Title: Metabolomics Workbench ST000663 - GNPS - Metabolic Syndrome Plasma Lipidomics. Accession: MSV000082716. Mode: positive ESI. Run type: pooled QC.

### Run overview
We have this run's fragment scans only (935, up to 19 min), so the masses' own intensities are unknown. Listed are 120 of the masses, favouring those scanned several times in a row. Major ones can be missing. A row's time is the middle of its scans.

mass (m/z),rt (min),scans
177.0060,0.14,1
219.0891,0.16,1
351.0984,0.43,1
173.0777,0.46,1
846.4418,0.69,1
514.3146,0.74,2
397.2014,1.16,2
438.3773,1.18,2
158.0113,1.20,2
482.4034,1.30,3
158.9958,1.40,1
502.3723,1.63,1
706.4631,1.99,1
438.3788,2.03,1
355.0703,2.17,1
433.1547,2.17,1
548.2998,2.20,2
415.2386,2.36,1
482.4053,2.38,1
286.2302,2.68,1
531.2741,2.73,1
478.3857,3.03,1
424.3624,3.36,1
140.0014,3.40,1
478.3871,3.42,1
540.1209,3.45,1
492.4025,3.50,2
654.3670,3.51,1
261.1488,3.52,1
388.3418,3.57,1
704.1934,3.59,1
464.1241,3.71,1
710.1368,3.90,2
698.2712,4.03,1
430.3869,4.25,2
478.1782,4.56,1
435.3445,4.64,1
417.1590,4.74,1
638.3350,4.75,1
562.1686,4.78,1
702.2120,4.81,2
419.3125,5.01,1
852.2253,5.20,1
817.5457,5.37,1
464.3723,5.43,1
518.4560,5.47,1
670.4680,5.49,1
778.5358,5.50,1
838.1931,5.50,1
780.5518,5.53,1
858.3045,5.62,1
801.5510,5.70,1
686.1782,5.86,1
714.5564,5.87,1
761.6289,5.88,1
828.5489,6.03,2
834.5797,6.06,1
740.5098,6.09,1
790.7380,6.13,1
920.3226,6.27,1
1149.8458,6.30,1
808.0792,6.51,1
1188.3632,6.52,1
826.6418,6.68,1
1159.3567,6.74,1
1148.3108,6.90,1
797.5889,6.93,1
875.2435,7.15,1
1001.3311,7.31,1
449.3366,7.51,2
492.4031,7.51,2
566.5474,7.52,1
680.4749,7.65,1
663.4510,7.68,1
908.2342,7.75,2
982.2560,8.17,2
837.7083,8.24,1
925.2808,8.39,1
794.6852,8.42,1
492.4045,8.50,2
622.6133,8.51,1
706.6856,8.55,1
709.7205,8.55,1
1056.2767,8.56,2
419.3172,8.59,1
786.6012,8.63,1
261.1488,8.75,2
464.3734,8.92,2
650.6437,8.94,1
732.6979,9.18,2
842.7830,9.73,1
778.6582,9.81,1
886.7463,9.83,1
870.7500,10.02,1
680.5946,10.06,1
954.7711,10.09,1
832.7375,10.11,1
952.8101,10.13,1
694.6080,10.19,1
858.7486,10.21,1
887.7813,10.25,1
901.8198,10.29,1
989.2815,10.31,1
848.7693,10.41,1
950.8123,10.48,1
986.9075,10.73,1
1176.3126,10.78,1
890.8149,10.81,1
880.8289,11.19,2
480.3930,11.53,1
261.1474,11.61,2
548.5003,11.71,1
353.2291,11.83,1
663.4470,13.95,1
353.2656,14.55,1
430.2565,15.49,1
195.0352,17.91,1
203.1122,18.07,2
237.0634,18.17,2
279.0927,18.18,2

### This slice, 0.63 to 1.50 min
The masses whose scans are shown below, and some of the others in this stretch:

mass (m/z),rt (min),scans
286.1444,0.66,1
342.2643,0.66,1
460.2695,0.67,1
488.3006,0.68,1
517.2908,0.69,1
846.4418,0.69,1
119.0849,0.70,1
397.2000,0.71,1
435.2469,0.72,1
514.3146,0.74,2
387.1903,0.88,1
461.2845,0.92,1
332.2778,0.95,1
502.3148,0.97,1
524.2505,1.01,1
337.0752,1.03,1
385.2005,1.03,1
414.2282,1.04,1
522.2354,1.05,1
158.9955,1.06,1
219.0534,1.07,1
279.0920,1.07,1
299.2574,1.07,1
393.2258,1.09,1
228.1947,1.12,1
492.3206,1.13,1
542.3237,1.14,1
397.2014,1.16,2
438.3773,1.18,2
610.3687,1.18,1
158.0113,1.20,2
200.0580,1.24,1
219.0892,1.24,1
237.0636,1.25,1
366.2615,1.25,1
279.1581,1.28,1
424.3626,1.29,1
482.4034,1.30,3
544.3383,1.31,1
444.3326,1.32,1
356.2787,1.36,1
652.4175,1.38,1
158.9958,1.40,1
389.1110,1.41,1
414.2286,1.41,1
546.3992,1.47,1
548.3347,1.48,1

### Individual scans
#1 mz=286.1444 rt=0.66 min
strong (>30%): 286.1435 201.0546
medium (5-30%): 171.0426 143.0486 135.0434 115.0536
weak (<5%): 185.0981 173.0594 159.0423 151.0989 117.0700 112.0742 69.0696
Level 2: Piperine | C17H19NO3 | [M+H]+ | O=C(C=CC=Cc1ccc2c(c1)OCO2)N1CCCCC1.
Peak formulas, by exact mass:
- 115.0536 = C9H7+
- 135.0434 = C8H7O2+
- 143.0486 = C10H7O+
- 171.0426 = C11H7O2+
- 173.0594 = C11H9O2+ from *C=CC=Cc1ccc2c(c1)OCO2
- 201.0546 = C12H9O3+ from *C(=O)C=CC=Cc1ccc2c(c1)OCO2
- 286.1435 = C17H20NO3+ precursor

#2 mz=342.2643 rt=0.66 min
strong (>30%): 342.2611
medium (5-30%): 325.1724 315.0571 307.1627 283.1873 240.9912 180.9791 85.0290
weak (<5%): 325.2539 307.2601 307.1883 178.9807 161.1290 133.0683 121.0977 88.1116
Best ion formula, uncertain: C19H36NO4+. A better scan would help confirm this.

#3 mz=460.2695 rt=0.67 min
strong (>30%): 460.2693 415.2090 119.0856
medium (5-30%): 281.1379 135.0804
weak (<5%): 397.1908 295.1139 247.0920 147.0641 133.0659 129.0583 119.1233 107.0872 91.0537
Best ion formula, uncertain: C26H38NO6+.
Peak formulas, by exact mass:
- 119.0856 = C9H11+
- 135.0804 = C9H11O+
- 147.0641 = C6H11O4+
- 281.1379 = C15H21O5+
- 415.2090 = C24H31O6+
- 460.2693 = C26H38NO6+ precursor

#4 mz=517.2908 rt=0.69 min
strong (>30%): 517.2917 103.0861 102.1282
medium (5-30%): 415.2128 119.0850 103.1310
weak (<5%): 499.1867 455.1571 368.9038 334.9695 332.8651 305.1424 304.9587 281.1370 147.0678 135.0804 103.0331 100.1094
Low-mass fragments fit 119.0850 C9H11+, 103.0861 C4H11N2O+, 102.1282 C6H16N+.

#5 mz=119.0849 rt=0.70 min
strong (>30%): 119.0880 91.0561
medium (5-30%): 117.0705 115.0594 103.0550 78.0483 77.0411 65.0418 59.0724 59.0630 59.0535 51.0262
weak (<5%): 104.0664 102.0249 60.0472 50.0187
Neutral losses: C2H4O2 to 59.0630. Low-mass fragments fit 117.0705 C9H9+, 103.0550 C8H7+.

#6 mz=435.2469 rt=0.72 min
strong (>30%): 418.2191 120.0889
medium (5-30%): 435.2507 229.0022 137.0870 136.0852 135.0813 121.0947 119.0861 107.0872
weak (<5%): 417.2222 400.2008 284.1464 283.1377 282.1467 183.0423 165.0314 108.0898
Neutral losses: NH3 to 418.2191. Low-mass fragments fit 135.0813 C9H11O+, 119.0861 C9H11+.

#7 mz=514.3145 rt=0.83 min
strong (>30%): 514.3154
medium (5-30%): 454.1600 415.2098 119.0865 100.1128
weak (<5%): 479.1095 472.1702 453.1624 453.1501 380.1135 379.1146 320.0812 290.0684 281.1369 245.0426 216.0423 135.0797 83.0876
Low-mass fragments fit 119.0865 C9H11+, 100.1128 C6H14N+.

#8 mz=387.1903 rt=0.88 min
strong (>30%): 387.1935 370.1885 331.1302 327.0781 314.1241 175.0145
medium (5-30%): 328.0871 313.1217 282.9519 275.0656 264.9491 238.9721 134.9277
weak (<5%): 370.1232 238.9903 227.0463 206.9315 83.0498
Best ion formula, uncertain: C21H27N2O5+. A better scan would help confirm this.
Peak formulas, by exact mass:
- 227.0463 = C12H7N2O3+
- 275.0656 = C13H11N2O5+
- 331.1302 = C17H19N2O5+
- 387.1935 = C21H27N2O5+ precursor

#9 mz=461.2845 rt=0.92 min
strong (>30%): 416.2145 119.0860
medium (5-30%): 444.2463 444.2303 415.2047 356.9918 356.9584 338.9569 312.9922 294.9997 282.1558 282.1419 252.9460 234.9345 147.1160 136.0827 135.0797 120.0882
Low-mass fragments fit 119.0860 C9H11+. Candidate ion formulas, none certain: C22H41N2O8+, score 0.14.

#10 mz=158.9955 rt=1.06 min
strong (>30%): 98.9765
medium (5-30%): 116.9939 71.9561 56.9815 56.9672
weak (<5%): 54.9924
Reads as inorganic or metal-containing ion.

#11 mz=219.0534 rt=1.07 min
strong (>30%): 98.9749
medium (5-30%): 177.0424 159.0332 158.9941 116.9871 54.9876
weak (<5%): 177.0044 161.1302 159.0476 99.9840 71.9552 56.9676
Reads as metal adduct ion.

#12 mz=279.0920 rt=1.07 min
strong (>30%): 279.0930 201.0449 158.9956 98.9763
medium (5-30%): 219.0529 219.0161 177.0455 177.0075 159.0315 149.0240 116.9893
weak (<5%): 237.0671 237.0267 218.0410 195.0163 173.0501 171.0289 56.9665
Ion formula C18H16OP+; adduct and structure open. Much of the strong signal is not assigned to this ion.

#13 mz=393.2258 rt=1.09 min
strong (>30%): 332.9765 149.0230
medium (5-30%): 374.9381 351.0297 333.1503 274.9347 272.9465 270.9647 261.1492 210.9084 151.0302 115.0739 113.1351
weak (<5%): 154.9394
Best ion formula, uncertain: C22H33O6+.

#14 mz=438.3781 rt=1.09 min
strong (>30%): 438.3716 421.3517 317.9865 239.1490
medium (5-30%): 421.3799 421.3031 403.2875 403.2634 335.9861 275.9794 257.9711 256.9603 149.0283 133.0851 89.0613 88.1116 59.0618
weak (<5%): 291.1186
Neutral losses: NH3 to 421.3517. Low-mass fragments fit 88.1116 C5H14N+.

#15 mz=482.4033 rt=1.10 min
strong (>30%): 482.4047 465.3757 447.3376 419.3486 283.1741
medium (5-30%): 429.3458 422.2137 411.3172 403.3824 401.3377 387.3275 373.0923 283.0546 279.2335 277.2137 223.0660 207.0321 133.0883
Ion formula C25H56NO7+; adduct and structure open. A better scan would help confirm this.

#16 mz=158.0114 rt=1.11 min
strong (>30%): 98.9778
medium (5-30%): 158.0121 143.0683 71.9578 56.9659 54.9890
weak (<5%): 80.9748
Reads as inorganic or metal-containing ion.

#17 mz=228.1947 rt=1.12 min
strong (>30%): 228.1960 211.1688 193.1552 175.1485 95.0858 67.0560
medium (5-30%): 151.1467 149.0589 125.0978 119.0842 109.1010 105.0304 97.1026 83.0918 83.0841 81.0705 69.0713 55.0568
Ion formula C13H26NO2+; adduct and structure open. A better scan would help confirm this.
Peak formulas, by exact mass:
- 81.0705 = C6H9+
- 95.0858 = C7H11+
- 109.1010 = C8H13+
- 119.0842 = C9H11+
- 151.1467 = C11H19+
- 175.1485 = C13H19+
- 211.1688 = C13H23O2+
- 228.1960 = C13H26NO2+ precursor

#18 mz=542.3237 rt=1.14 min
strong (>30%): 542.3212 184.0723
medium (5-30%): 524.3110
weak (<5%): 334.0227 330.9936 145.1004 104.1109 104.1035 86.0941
Likely the lipid LPC 20:5 (C28H48NO7P, [M+H]+). A better scan would help confirm this.
Peak formulas, by exact mass:
- 145.1004 = C11H13+
- 184.0723 = C5H15NO4P+
- 524.3110 = C28H47NO6P+
- 542.3212 = C28H49NO7P+ precursor

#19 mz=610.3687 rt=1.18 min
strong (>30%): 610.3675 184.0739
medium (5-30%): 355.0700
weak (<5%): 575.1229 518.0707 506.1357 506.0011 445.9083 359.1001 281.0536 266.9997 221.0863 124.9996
Ion C29H57NO10P+, likely [M+H]+ of C29H56NO10P; structure open.
Peak formulas, by exact mass:
- 124.9996 = C2H6O4P+
- 184.0739 = C5H15NO4P+
- 610.3675 = C29H57NO10P+ precursor

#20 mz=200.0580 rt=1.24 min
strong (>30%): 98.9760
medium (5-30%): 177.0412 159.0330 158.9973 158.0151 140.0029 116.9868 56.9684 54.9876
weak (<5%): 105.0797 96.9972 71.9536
Probably not a sample metabolite as such: calcium adduct ion, CaC7H14NO3+.

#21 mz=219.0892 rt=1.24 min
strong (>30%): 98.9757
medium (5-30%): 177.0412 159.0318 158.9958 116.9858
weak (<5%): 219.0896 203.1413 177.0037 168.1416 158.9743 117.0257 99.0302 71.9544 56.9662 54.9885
Reads as metal adduct ion.

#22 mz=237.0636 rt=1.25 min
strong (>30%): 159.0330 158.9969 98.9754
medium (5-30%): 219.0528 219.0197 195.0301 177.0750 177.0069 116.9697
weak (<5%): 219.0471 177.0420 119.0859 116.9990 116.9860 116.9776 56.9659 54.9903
Candidate ion formulas, none certain: C6H13N4O4S+, score 0.45.

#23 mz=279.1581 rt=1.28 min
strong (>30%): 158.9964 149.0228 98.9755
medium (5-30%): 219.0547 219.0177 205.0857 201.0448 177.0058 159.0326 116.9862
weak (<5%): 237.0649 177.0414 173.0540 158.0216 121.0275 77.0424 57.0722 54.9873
Probably not a sample metabolite as such: calcium adduct ion, CaC10H27N2O4+.

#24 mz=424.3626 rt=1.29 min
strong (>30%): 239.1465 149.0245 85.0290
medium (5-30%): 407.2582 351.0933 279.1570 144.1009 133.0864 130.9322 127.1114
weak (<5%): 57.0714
Best ion formula, uncertain: C22H50NO6+. A better scan would help confirm this.

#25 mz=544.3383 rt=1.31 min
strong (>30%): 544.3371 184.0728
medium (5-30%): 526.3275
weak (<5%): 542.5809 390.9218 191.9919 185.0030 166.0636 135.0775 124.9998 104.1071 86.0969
Level 3: LPC 20:4 | C28H50NO7P | [M+H]+.
Peak formulas, by exact mass:
- 124.9998 = C2H6O4P+
- 184.0728 = C5H15NO4P+
- 526.3275 = C28H49NO6P+
- 544.3371 = C28H51NO7P+ precursor

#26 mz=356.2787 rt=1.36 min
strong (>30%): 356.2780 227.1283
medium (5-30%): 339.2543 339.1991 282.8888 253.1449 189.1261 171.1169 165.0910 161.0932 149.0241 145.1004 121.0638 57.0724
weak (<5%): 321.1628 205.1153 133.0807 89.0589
Likely CC(C)(C)CC(C)(C)c1ccc(OCCOCCOCCO)cc1 (C20H34O4, [M+NH4]+).
Possible structures for C20H34O4 [M+NH4]+ (probability):
- CC(C)(C)CC(C)(C)c1ccc(OCCOCCOCCO)cc1 (0.72)
- not listed (0.28)
Peak formulas, by exact mass:
- 121.0638 = C8H9O+
- 145.1004 = C11H13+
- 165.0910 = C10H13O2+
- 171.1169 = C13H15+
- 189.1261 = C13H17O+
- 227.1283 = C12H19O4+ from *c1ccc(OCCOCCOCCO)cc1
- 339.2543 = C20H35O4+
- 356.2780 = C20H38NO4+ precursor

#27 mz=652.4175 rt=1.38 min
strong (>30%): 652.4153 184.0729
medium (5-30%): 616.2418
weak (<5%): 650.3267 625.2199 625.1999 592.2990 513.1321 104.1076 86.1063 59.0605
Best ion formula, uncertain: C32H63NO10P+.
Peak formulas, by exact mass:
- 184.0729 = C5H15NO4P+
- 652.4153 = C32H63NO10P+ precursor

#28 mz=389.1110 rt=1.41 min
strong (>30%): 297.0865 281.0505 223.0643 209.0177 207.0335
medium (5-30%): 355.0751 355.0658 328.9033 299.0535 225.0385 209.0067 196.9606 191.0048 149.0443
Reads as siloxane background ion.

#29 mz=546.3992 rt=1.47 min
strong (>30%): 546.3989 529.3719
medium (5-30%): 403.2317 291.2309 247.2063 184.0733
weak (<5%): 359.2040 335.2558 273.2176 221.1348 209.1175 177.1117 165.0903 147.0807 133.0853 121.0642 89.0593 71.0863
Ion C29H56NO8+, likely [M+NH4]+ of C29H52O8; structure open.
Possible structures for C29H52O8 [M+NH4]+ (probability):
- CCCCCCC(C)(C)c1ccc(OCCOCCOCCOCCOCCOCCOCCO)cc1 (0.31)
- CCCCCCCCCc1ccc(OCCOCCOCCOCCOCCOCCOCCO)cc1 (0.15)
- CCC(C)CCC(CC)c1ccc(OCCOCCOCCOCCOCCOCCOCCO)cc1 (0.05)
- CC(C)CCCCCCc1ccc(OCCOCCOCCOCCOCCOCCOCCO)cc1 (0.04)
- not listed (0.45)
Peak formulas, by exact mass:
- 121.0642 = C8H9O+
- 165.0903 = C10H13O2+
- 209.1175 = C12H17O3+
- 247.2063 = C17H27O+
- 291.2309 = C19H31O2+
- 403.2317 = C20H35O8+
- 529.3719 = C29H53O8+
- 546.3989 = C29H56NO8+ precursor

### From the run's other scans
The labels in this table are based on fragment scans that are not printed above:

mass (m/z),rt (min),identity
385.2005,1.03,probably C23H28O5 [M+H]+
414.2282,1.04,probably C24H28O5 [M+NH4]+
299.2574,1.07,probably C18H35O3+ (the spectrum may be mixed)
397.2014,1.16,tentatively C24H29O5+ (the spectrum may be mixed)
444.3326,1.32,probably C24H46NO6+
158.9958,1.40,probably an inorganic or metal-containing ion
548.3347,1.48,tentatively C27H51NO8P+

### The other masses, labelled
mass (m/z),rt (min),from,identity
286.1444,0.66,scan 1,"putatively Piperine, C17H19NO3 [M+H]+"
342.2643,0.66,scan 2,tentatively C19H36NO4+
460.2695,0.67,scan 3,tentatively C26H38NO6+
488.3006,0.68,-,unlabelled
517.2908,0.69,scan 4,unlabelled
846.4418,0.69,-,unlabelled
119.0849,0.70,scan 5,unlabelled
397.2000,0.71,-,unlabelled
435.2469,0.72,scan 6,unlabelled
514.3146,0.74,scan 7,unlabelled
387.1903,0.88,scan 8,tentatively C21H27N2O5+
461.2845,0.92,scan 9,unlabelled
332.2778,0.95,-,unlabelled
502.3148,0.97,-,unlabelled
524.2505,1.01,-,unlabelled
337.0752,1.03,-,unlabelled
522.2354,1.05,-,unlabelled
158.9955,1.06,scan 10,probably an inorganic or metal-containing ion
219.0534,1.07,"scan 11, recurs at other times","probably a metal adduct ion (perhaps background, or a peak's tail)"
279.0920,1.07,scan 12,probably C18H16OP+ (the spectrum may be mixed)
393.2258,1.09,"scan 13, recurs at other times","tentatively C22H33O6+ (perhaps background, or a peak's tail)"
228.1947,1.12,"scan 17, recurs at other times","probably C13H26NO2+ (perhaps background, or a peak's tail)"
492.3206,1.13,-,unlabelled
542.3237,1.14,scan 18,"likely LPC 20:5, C28H48NO7P [M+H]+"
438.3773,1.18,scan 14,unlabelled
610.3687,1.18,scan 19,probably C29H56NO10P [M+H]+
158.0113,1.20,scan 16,probably an inorganic or metal-containing ion
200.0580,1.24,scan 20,probably a calcium adduct ion
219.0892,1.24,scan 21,probably a metal adduct ion
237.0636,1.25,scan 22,unlabelled
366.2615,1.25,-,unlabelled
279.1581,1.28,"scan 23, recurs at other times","probably a calcium adduct ion (perhaps background, or a peak's tail)"
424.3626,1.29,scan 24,tentatively C22H50NO6+
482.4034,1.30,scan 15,probably C25H56NO7+
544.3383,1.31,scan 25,"LPC 20:4, C28H50NO7P [M+H]+"
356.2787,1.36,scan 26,"likely CC(C)(C)CC(C)(C)c1ccc(OCCOCCOCCO)cc1, C20H34O4 [M+NH4]+, usually a lab contaminant"
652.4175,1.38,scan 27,tentatively C32H63NO10P+
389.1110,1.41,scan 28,probably a siloxane background ion
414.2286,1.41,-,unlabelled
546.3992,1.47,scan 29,"probably C29H52O8 [M+NH4]+, in a PEG-type series, so probably a contaminant"